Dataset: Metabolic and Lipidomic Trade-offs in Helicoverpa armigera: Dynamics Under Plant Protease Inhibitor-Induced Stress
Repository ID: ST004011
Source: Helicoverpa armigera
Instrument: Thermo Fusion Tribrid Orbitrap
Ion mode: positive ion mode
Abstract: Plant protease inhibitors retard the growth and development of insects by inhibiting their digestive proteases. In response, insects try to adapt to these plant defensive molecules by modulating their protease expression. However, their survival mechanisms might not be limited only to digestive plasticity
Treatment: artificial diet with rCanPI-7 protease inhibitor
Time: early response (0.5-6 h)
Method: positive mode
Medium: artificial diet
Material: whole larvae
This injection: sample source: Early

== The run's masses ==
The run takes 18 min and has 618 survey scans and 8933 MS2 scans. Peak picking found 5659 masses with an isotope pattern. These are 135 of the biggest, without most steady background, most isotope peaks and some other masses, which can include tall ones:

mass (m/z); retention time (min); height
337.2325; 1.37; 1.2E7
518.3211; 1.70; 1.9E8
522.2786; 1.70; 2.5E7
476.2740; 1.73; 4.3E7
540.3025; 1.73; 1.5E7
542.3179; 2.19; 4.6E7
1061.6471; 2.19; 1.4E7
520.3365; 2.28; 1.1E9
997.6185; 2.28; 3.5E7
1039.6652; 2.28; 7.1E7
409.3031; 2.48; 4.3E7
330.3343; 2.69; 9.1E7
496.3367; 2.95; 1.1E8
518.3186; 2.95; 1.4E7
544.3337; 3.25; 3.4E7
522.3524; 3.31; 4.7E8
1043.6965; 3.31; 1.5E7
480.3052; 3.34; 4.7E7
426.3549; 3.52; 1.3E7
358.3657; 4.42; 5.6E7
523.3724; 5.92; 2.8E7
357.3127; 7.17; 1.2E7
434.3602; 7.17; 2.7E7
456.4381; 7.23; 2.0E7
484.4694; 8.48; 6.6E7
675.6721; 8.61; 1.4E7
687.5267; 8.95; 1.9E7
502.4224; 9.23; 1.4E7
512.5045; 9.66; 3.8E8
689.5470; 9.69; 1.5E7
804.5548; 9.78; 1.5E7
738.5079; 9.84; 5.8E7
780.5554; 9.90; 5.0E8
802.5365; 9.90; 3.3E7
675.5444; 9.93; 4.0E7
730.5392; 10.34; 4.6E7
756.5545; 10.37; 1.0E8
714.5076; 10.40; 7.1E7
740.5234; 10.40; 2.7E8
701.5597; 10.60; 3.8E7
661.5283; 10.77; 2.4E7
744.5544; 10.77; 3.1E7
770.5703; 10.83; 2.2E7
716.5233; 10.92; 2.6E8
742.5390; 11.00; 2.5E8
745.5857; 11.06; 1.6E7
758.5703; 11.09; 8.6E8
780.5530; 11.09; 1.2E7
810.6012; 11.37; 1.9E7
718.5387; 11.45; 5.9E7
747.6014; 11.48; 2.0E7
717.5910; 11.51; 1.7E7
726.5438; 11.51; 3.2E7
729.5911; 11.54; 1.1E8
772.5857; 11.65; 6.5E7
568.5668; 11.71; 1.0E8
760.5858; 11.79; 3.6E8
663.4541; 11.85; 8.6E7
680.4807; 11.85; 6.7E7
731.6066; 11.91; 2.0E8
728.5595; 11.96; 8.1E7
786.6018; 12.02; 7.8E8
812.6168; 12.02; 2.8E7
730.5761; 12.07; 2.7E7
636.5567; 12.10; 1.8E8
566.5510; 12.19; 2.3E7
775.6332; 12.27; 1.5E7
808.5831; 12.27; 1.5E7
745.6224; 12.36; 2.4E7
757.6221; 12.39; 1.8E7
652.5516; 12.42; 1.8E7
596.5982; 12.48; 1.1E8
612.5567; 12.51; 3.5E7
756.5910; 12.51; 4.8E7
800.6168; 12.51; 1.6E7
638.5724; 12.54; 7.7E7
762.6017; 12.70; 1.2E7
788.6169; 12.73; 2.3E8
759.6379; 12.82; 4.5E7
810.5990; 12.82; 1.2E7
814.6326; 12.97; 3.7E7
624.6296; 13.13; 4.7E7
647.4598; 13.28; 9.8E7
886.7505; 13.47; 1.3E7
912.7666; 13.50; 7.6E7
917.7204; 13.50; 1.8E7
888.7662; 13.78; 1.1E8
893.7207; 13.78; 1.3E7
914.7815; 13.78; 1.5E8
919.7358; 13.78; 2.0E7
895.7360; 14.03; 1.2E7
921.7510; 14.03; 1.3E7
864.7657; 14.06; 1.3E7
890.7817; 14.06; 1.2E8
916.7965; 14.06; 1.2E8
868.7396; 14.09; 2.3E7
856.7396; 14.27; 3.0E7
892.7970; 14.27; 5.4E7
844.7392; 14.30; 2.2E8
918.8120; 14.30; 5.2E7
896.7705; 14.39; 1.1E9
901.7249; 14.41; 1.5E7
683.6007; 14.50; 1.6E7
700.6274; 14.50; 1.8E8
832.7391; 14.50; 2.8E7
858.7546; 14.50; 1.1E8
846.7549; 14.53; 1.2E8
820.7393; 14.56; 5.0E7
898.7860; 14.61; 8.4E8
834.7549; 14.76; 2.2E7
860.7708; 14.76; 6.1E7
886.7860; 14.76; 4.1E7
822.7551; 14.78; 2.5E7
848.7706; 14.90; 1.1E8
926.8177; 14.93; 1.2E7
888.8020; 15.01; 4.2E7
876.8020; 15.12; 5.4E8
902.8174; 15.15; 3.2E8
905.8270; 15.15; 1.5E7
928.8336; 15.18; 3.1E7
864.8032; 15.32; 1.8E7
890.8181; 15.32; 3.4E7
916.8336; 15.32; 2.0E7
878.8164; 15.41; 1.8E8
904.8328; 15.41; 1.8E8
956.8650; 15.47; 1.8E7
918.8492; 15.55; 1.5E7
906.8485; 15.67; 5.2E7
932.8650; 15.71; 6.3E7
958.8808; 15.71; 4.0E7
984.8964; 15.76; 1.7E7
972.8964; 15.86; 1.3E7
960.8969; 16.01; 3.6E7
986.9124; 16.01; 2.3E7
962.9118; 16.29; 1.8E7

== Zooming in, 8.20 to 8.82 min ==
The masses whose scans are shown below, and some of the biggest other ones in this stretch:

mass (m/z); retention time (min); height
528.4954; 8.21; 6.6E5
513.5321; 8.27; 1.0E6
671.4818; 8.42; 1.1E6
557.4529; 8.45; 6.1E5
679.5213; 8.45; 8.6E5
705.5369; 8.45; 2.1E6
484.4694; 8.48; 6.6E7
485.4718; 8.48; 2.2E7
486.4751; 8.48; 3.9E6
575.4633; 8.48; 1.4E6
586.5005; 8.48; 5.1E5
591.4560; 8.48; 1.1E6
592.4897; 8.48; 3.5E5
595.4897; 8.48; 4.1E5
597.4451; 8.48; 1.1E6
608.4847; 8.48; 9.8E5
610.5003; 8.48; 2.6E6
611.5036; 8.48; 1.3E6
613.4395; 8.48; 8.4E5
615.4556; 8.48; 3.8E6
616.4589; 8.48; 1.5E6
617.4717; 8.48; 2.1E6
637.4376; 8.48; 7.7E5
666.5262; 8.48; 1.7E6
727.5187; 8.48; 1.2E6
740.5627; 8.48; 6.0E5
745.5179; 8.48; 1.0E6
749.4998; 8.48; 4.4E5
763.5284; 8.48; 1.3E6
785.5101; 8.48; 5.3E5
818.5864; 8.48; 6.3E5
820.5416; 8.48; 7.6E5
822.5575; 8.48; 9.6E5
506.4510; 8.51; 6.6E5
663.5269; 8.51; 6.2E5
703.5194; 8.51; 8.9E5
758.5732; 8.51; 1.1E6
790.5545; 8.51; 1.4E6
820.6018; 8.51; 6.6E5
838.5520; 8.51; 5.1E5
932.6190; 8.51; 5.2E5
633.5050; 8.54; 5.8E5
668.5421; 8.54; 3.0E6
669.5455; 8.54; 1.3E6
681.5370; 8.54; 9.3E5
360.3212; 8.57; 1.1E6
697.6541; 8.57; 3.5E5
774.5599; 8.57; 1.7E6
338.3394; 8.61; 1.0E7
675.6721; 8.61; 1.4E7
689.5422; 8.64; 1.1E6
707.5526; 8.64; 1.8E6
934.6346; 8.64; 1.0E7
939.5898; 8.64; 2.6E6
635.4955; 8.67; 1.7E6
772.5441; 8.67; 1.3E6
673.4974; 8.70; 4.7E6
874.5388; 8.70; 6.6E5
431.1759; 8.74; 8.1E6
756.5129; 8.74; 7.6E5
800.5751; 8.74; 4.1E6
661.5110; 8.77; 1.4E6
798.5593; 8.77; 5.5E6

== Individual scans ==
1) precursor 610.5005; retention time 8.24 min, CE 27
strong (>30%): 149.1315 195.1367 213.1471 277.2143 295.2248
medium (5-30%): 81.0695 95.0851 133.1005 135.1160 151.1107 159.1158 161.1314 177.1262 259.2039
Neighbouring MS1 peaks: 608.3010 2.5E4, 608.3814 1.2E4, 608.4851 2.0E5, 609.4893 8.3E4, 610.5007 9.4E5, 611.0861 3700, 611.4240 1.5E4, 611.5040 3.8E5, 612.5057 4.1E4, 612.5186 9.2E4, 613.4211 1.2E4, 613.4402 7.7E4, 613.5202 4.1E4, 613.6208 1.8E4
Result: Ion C36H68NO6+, likely [M+NH4]+ of C36H64O6; structure open.
Peak assignments:
  81.0695 C6H9+
  95.0851 C7H11+
  133.1005 C10H13+
  135.1160 C10H15+
  149.1315 C11H17+
  151.1107 C10H15O+
  159.1158 C12H15+
  161.1314 C12H17+
  177.1262 C12H17O+
  195.1367 C12H19O2+
  213.1471 C12H21O3+
  259.2039 C18H27O+
  277.2143 C18H29O2+
  295.2248 C18H31O3+

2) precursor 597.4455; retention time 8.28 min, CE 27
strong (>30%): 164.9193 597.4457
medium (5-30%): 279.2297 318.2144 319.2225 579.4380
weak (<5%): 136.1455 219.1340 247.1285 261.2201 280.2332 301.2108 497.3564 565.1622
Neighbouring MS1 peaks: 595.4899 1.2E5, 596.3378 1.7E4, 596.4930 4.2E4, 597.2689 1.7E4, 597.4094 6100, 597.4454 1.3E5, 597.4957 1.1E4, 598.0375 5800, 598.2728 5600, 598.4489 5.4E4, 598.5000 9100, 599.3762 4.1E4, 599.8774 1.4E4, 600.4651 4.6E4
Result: Tentative composition C36H62NaO5+. This ion alone may not settle the call.

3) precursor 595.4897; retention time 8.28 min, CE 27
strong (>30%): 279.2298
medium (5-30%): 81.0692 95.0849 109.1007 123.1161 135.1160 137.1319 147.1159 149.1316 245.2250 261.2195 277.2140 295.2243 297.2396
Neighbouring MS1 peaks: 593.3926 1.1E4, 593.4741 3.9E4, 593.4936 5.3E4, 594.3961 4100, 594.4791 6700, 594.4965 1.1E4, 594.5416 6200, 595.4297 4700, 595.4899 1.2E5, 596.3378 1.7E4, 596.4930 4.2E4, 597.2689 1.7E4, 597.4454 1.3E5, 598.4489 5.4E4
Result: Tentative composition C36H67O6+.
Peak assignments:
  81.0692 C6H9+
  95.0849 C7H11+
  109.1007 C8H13+
  123.1161 C9H15+
  135.1160 C10H15+
  137.1319 C10H17+
  147.1159 C11H15+
  149.1316 C11H17+
  245.2250 C18H29+
  261.2195 C18H29O+
  277.2140 C18H29O2+
  279.2298 C18H31O2+
  295.2243 C18H31O3+
  297.2396 C18H33O3+

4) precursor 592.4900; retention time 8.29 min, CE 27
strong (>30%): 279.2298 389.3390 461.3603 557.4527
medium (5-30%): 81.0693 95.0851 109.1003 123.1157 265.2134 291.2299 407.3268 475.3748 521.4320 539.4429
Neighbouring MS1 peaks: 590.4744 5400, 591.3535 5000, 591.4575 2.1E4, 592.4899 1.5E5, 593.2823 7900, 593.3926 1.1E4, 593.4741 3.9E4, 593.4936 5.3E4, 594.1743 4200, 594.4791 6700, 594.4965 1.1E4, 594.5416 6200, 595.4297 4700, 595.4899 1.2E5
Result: Appears at about the same time as scan 2, and the two masses fit one molecule, C36H62O5, as [M+Na]+ there and [M+NH4]+ here. So this ion is probably C36H66NO5+.
Structure candidates for C36H62O5 [M+NH4]+, most likely first:
  5% O=C(O)CCCCCCCC=CCC=CCCCCCOCCCCCC=CCC=CCCCCCCCC(=O)O (in silico)
  5% CCC=CCC=CCC(O)CCCCCCCCC(=O)OC(CC=CCC=CCC)CCCCCCCCC(=O)O
  90% something else
Peak assignments:
  81.0693 C6H9+
  95.0851 C7H11+
  109.1003 C8H13+
  123.1157 C9H15+
  265.2134 C17H29O2+
  279.2298 C18H31O2+
  291.2299 C19H31O2+
  389.3390 C26H45O2+
  461.3603 C29H49O4+
  475.3748 C30H51O4+
  521.4320 C36H57O2+
  539.4429 C36H59O3+
  557.4527 C36H61O4+

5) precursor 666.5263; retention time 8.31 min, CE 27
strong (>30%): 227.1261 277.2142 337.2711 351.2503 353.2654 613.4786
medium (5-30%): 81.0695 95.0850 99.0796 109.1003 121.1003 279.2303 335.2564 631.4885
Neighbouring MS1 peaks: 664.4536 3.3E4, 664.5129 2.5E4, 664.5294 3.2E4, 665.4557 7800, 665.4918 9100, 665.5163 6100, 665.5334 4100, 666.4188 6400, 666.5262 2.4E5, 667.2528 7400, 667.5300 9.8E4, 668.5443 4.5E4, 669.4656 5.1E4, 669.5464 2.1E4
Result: Tentative composition C39H72NO7+.
Peak assignments:
  81.0695 C6H9+
  95.0850 C7H11+
  99.0796 C6H11O+
  109.1003 C8H13+
  121.1003 C9H13+
  227.1261 C12H19O4+
  277.2142 C18H29O2+
  279.2303 C18H31O2+
  335.2564 C21H35O3+
  337.2711 C21H37O3+
  351.2503 C21H35O4+
  353.2654 C21H37O4+
  613.4786 C39H65O5+
  631.4885 C39H67O6+

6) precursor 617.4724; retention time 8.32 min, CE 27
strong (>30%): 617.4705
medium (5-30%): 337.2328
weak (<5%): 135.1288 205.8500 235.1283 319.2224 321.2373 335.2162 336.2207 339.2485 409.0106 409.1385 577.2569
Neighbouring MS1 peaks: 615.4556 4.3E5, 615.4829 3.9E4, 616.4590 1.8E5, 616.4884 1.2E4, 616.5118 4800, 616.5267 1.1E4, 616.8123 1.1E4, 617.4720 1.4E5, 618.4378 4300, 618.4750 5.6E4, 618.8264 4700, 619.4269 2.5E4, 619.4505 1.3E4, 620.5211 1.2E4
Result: Tentative composition C36H66NaO6+. This ion alone may not settle the call.
Peak assignments:
  235.1283 C12H20NaO3+
  321.2373 C18H34NaO3+
  335.2162 C18H32NaO4+
  617.4705 C36H66NaO6+ precursor

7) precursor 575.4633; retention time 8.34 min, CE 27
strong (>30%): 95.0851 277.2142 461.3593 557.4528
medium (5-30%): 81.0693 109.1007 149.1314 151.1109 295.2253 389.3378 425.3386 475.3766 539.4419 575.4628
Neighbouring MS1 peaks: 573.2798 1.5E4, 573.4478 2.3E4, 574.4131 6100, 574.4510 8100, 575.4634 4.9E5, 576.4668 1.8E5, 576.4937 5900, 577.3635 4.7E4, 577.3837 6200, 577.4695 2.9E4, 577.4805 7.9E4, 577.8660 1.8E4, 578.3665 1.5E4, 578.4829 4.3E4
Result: Elutes with scan 1, and together they fit one molecule, C36H64O6, as [M+NH4]+ there and [M+H-H2O]+ here. That would make the ion C36H63O5+.
Peak assignments:
  81.0693 C6H9+
  95.0851 C7H11+
  109.1007 C8H13+
  149.1314 C11H17+
  151.1109 C10H15O+
  277.2142 C18H29O2+
  295.2253 C18H31O3+
  389.3378 C26H45O2+
  461.3593 C29H49O4+
  475.3766 C30H51O4+
  539.4419 C36H59O3+
  557.4528 C36H61O4+
  575.4628 C36H63O5+ precursor

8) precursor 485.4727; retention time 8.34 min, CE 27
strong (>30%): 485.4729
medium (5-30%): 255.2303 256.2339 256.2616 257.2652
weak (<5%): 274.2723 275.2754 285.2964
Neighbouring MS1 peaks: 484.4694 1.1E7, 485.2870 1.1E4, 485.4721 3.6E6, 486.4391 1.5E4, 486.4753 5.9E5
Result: Composition C30H62NO3+; not identified further. What was isolated is the M+1 isotope of that ion.

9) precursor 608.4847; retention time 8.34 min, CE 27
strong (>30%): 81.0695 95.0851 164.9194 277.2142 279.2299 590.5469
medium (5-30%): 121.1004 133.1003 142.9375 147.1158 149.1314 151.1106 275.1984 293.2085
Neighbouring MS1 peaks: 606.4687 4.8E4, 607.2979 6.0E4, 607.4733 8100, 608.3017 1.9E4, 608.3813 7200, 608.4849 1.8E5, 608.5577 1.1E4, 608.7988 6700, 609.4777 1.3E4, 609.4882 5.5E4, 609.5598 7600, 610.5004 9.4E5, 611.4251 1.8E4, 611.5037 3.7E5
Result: Tentative composition C34H67NNaO6+. This ion alone may not settle the call.
Peak assignments:
  81.0695 C6H9+
  95.0851 C7H11+
  121.1004 C9H13+
  133.1003 C10H13+
  147.1158 C11H15+
  149.1314 C11H17+
  151.1106 C10H15O+

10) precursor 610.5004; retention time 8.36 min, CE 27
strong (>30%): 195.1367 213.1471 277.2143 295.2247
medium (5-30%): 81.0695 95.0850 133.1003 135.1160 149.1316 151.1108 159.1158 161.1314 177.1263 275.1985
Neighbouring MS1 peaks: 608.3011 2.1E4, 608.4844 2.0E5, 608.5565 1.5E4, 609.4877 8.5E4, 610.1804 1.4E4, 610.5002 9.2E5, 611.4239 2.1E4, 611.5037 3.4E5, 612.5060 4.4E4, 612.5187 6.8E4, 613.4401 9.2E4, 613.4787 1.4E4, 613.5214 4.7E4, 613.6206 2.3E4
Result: Ion C36H68NO6+, likely [M+NH4]+ of C36H64O6; structure open.
Peak assignments:
  81.0695 C6H9+
  95.0850 C7H11+
  133.1003 C10H13+
  135.1160 C10H15+
  149.1316 C11H17+
  151.1108 C10H15O+
  159.1158 C12H15+
  161.1314 C12H17+
  177.1263 C12H17O+
  195.1367 C12H19O2+
  213.1471 C12H21O3+
  275.1985 C18H27O2+
  277.2143 C18H29O2+
  295.2247 C18H31O3+

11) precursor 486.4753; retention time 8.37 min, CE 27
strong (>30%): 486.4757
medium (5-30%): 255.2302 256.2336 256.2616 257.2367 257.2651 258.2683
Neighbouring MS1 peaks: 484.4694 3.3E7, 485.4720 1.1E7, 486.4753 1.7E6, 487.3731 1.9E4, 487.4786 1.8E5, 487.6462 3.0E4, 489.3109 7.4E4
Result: Tentative composition C30H62NO3+. What was isolated is the M+2 isotope of that ion.

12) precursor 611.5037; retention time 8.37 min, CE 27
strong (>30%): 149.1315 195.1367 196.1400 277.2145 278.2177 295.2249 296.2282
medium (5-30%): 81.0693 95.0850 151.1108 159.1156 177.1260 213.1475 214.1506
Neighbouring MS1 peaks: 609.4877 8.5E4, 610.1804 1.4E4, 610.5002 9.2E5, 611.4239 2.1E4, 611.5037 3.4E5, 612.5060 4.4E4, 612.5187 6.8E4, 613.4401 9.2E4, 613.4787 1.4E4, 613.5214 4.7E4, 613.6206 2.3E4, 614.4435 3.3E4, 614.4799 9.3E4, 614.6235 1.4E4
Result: Ion C36H68NO6+, likely [M+NH4]+ of C36H64O6; structure open. What was isolated is the M+1 isotope of that ion.

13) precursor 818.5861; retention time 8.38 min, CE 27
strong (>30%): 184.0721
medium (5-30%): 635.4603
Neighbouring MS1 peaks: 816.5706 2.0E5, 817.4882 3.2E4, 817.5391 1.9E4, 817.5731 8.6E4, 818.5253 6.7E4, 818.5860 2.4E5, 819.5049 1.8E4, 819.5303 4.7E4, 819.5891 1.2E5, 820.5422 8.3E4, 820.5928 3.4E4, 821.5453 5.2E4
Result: Likely the lipid PC 36:2;O2 (C44H84NO10P, [M+H]+). A better scan would help confirm this.
Peak assignments:
  184.0721 C5H15NO4P+
  635.4603 C34H68O8P+

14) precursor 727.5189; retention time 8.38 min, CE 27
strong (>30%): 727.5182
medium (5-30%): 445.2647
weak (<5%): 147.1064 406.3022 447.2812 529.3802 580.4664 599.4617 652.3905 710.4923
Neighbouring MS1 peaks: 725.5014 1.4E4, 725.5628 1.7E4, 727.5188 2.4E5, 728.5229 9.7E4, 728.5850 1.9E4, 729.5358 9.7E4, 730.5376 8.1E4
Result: Tentative composition C41H72N2NaO7+.
Peak assignments:
  710.4923 C41H69NNaO7+
  727.5182 C41H72N2NaO7+ precursor

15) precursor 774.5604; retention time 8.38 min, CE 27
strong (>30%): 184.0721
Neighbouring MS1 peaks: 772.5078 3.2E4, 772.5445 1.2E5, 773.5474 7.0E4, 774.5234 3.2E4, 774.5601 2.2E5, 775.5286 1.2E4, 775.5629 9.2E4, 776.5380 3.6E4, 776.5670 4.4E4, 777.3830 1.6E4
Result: Likely the lipid PC 34:2;O (C42H80NO9P, [M+H]+).
Peak assignments:
  184.0721 C5H15NO4P+

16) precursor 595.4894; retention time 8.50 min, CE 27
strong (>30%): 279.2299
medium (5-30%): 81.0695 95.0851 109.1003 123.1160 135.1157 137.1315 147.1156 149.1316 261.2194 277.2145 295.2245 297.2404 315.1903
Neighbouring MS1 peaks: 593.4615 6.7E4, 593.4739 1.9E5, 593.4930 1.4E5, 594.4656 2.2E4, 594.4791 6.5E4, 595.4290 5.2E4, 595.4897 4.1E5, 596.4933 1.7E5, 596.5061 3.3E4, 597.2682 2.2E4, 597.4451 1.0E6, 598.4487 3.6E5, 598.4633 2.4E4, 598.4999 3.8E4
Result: Tentative composition C36H67O6+.
Peak assignments:
  81.0695 C6H9+
  95.0851 C7H11+
  109.1003 C8H13+
  123.1160 C9H15+
  135.1157 C10H15+
  137.1315 C10H17+
  147.1156 C11H15+
  149.1316 C11H17+
  261.2194 C18H29O+
  277.2145 C18H29O2+
  279.2299 C18H31O2+
  295.2245 C18H31O3+
  297.2404 C18H33O3+

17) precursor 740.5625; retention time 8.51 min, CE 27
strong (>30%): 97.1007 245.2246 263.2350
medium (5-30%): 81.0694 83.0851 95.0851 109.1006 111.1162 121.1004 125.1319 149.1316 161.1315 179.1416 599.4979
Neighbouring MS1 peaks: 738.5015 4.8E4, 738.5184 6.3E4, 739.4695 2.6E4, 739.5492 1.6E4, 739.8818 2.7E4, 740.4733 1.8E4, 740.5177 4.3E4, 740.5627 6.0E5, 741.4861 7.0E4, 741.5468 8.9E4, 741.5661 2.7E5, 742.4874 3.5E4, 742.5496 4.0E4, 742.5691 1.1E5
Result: Tentative formulas, best first: C42H79NO7P+ 0.37; C42H78NO9+ 0.10. By mass alone: 161.1315 C12H17+, 149.1316 C11H17+, 125.1319 C9H17+, 121.1004 C9H13+, 111.1162 C8H15+, 109.1006 C8H13+, 97.1007 C7H13+, 95.0851 C7H11+, 83.0851 C6H11+, 81.0694 C6H9+.

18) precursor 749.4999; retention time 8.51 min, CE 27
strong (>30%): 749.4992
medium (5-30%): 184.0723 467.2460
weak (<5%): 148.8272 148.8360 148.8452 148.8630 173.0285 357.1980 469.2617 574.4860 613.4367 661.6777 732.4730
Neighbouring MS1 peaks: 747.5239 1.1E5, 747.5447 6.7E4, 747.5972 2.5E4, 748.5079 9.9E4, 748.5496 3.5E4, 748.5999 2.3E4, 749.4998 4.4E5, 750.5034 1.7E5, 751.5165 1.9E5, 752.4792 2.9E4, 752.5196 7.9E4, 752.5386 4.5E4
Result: Appears at about the same time as scan 14, and the two masses fit one molecule, C41H72N2O7, as [M+Na]+ there and [M+2Na-H]+ here. Without that clue: Tentative formulas, best first: C38H70N4NaO9+ 0.09. Precursor loses NH3 to 732.4730.

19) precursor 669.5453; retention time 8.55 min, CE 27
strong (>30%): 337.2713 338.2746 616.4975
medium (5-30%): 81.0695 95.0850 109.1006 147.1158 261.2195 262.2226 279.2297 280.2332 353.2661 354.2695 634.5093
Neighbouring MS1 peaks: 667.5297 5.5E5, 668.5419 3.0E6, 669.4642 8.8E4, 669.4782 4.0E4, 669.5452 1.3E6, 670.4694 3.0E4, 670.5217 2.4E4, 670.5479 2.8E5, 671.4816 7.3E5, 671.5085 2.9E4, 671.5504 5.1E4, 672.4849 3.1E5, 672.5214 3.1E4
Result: Composition C39H74NO7+; not identified further. What was isolated is the M+1 isotope of that ion.

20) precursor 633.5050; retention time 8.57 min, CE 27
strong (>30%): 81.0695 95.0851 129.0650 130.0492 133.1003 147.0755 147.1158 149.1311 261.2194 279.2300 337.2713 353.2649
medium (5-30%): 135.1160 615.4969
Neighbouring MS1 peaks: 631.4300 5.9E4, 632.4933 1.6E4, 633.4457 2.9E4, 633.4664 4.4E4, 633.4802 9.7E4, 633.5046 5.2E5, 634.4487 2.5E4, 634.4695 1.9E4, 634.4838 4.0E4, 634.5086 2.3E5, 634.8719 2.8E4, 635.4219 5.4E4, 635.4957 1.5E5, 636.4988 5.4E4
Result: Ion C39H69O6+, likely [M+H]+ of C39H68O6; structure open. Class: Glycerolipids.
Peak assignments:
  81.0695 C6H9+
  95.0851 C7H11+
  133.1003 C10H13+
  135.1160 C10H15+
  147.1158 C11H15+
  149.1311 C11H17+
  261.2194 C18H29O+
  279.2300 C18H31O2+
  337.2713 C21H37O3+
  353.2649 C21H37O4+
  615.4969 C39H67O5+

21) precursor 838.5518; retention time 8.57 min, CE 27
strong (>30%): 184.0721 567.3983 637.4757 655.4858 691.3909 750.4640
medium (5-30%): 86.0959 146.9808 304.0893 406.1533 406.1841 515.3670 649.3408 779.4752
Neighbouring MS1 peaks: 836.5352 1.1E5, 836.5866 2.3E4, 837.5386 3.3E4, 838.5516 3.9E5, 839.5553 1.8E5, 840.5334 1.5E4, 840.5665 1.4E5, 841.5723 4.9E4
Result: A weak lead: PC 36:3;O2, C44H82NO10P, [M+Na]+. This ion alone may not settle the call.
Peak assignments:
  86.0959 C5H12N+
  146.9808 C2H5NaO4P+
  750.4640 C39H70NNaO9P+
  779.4752 C41H73NaO10P+

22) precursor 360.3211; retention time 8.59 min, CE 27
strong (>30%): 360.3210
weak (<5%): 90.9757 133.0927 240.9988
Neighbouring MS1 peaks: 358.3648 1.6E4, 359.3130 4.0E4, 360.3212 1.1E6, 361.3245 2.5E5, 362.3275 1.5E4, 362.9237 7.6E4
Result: Tentative composition C22H43NNaO+. This ion alone may not settle the call.

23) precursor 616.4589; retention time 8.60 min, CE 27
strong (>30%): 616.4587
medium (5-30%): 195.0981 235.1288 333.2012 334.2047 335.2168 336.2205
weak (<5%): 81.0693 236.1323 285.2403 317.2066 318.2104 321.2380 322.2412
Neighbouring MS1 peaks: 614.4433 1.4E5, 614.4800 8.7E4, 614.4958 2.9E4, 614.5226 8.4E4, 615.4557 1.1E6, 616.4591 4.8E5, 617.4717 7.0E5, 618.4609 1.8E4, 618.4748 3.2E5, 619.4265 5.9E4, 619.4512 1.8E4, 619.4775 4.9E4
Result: Ion C36H64NaO6+, likely [M+Na]+ of C36H64O6; structure open. What was isolated is the M+1 isotope of that ion.

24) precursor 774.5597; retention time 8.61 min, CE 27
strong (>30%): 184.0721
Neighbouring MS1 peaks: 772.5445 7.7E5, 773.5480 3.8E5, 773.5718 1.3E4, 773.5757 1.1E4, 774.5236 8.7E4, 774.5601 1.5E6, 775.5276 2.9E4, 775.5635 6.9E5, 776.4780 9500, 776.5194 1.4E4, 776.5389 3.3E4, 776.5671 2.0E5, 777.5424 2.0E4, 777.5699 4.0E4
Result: Ion C42H81NO9P+, likely [M+H]+ of C42H80NO9P; structure open. Class: Glycerophospholipids.
Peak assignments:
  184.0721 C5H15NO4P+

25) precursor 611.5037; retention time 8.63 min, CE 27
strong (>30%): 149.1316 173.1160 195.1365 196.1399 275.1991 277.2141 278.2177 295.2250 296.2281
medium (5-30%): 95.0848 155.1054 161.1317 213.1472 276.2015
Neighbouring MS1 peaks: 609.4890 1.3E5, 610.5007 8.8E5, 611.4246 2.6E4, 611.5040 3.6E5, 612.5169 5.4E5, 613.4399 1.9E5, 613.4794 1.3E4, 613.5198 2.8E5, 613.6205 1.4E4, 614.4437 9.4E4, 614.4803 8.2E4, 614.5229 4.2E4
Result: Ion C36H68NO6+, likely [M+NH4]+ of C36H64O6; structure open. What was isolated is the M+1 isotope of that ion.

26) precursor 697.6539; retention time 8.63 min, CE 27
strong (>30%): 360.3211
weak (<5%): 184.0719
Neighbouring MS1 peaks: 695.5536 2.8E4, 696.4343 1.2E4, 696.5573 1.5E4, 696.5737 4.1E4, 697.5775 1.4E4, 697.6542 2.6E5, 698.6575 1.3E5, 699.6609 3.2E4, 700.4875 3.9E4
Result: Appears at about the same time as scan 22, and together they fit one molecule, C22H43NO, as [M+Na]+ there and [2M+Na]+ here. So this ion is probably C44H86N2NaO2+.

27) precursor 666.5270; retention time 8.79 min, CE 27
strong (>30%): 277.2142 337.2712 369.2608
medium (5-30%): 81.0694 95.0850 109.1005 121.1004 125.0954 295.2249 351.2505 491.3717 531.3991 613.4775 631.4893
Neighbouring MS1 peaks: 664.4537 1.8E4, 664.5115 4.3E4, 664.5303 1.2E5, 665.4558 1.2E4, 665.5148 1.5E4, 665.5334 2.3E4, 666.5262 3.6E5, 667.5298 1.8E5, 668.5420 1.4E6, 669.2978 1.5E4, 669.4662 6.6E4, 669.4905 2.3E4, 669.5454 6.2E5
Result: Tentative composition C39H72NO7+.
Peak assignments:
  81.0694 C6H9+
  95.0850 C7H11+
  109.1005 C8H13+
  121.1004 C9H13+
  125.0954 C8H13O+
  277.2142 C18H29O2+
  295.2249 C18H31O3+
  337.2712 C21H37O3+
  351.2505 C21H35O4+
  369.2608 C21H37O5+
  491.3717 C30H51O5+
  613.4775 C39H65O5+
  631.4893 C39H67O6+

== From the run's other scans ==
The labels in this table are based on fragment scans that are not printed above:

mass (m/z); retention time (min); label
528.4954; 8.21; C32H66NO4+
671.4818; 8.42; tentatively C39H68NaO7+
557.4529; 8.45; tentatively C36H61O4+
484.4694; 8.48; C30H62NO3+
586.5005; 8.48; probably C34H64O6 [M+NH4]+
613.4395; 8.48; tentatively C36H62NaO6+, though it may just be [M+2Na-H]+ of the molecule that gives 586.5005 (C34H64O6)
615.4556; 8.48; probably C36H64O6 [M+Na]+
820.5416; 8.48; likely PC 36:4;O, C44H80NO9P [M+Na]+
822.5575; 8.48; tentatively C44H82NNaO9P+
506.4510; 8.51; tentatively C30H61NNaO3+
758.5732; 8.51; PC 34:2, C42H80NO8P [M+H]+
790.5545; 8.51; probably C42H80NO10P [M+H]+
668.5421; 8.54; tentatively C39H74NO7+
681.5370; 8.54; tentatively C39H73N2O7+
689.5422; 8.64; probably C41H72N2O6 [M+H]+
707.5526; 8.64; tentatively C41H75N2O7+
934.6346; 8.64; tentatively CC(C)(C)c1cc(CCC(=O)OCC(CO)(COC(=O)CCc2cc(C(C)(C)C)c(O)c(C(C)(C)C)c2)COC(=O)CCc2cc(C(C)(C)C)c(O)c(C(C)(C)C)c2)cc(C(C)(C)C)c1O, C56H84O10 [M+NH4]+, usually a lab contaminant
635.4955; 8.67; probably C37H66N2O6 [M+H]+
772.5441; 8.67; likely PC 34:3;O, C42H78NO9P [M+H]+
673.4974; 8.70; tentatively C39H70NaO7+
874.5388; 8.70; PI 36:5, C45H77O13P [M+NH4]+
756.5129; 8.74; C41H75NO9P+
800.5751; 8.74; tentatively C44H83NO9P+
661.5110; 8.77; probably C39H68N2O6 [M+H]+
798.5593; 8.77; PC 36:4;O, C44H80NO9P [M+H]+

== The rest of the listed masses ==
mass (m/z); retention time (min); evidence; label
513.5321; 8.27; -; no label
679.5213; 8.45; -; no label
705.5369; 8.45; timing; probably [M+H]+ of the molecule that gives 727.5187 (tentatively C41H72N2O7)
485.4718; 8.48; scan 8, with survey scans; probably an isotope peak of 484.4694
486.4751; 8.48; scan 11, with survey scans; probably an isotope peak of 484.4694
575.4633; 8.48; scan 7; tentatively C36H63O5+
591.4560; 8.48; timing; probably [M+Na]+ of the molecule that gives 586.5005 (C34H64O6)
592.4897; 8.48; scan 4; probably C36H62O5 [M+NH4]+
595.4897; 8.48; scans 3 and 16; tentatively C36H67O6+
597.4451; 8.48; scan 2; tentatively C36H62NaO5+
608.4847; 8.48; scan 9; tentatively C34H67NNaO6+
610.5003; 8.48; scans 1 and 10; probably C36H64O6 [M+NH4]+
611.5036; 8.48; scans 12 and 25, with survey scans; probably an isotope peak of 610.5003
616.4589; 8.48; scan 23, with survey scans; probably an isotope peak of 615.4556
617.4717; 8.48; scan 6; tentatively C36H66NaO6+
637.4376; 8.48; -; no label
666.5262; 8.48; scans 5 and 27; tentatively C39H72NO7+
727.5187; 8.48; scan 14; tentatively C41H72N2NaO7+, which with 705.5369 and 749.4998 fits [M+Na]+ of C41H72N2O7
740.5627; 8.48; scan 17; no label
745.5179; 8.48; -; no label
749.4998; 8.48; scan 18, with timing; probably [M+2Na-H]+ of the molecule that gives 727.5187 (tentatively C41H72N2O7)
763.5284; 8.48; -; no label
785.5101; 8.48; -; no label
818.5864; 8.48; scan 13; likely PC 36:2;O2, C44H84NO10P [M+H]+
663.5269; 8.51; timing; probably [M+H-H2O]+ of the molecule that gives 681.5370 (tentatively C39H72N2O7)
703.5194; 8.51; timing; probably [M+Na]+ of the molecule that gives 681.5370 (tentatively C39H72N2O7)
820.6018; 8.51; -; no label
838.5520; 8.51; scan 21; tentatively PC 36:3;O2, C44H82NO10P [M+Na]+
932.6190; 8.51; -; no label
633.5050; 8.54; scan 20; probably C39H68O6 [M+H]+
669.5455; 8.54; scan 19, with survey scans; probably an isotope peak of 668.5421
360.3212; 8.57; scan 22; tentatively C22H43NNaO+, which with 338.3394, 675.6721 and 697.6541 fits [M+Na]+ of C22H43NO
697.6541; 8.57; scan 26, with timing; probably [2M+Na]+ of the molecule that gives 360.3212 (tentatively C22H43NO)
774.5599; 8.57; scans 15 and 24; likely PC 34:2;O, C42H80NO9P [M+H]+
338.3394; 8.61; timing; probably [M+H]+ of the molecule that gives 360.3212 (tentatively C22H43NO)
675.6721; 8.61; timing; probably [2M+H]+ of the molecule that gives 360.3212 (tentatively C22H43NO)
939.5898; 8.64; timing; probably [M+Na]+ of the molecule that gives 934.6346 (C56H84O10), usually a lab contaminant
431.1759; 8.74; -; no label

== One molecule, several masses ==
- At 8.48 min, 2 masses probably come from one molecule, C34H64O6: 586.5005 [M+NH4]+ and 591.4560 [M+Na]+.
- At 8.48 min, 3 masses probably come from one molecule, C41H72N2O7: 727.5187 [M+Na]+, 705.5369 [M+H]+ and 749.4998 [M+2Na-H]+.
- At 8.54 min, 3 masses probably come from one molecule, C39H72N2O7: 681.5370 [M+H]+, 703.5194 [M+Na]+ and 663.5269 [M+H-H2O]+.
- At 8.57 min, 4 masses probably come from one molecule, C22H43NO: 360.3212 [M+Na]+, 338.3394 [M+H]+, 675.6721 [2M+H]+ and 697.6541 [2M+Na]+.
- At 8.64 min, 2 masses probably come from one molecule, tentatively CC(C)(C)c1cc(CCC(=O)OCC(CO)(COC(=O)CCc2cc(C(C)(C)C)c(O)c(C(C)(C)C)c2)COC(=O)CCc2cc(C(C)(C)C)c(O)c(C(C)(C)C)c2)cc(C(C)(C)C)c1O (C56H84O10), usually a lab contaminant: 934.6346 [M+NH4]+ and 939.5898 [M+Na]+.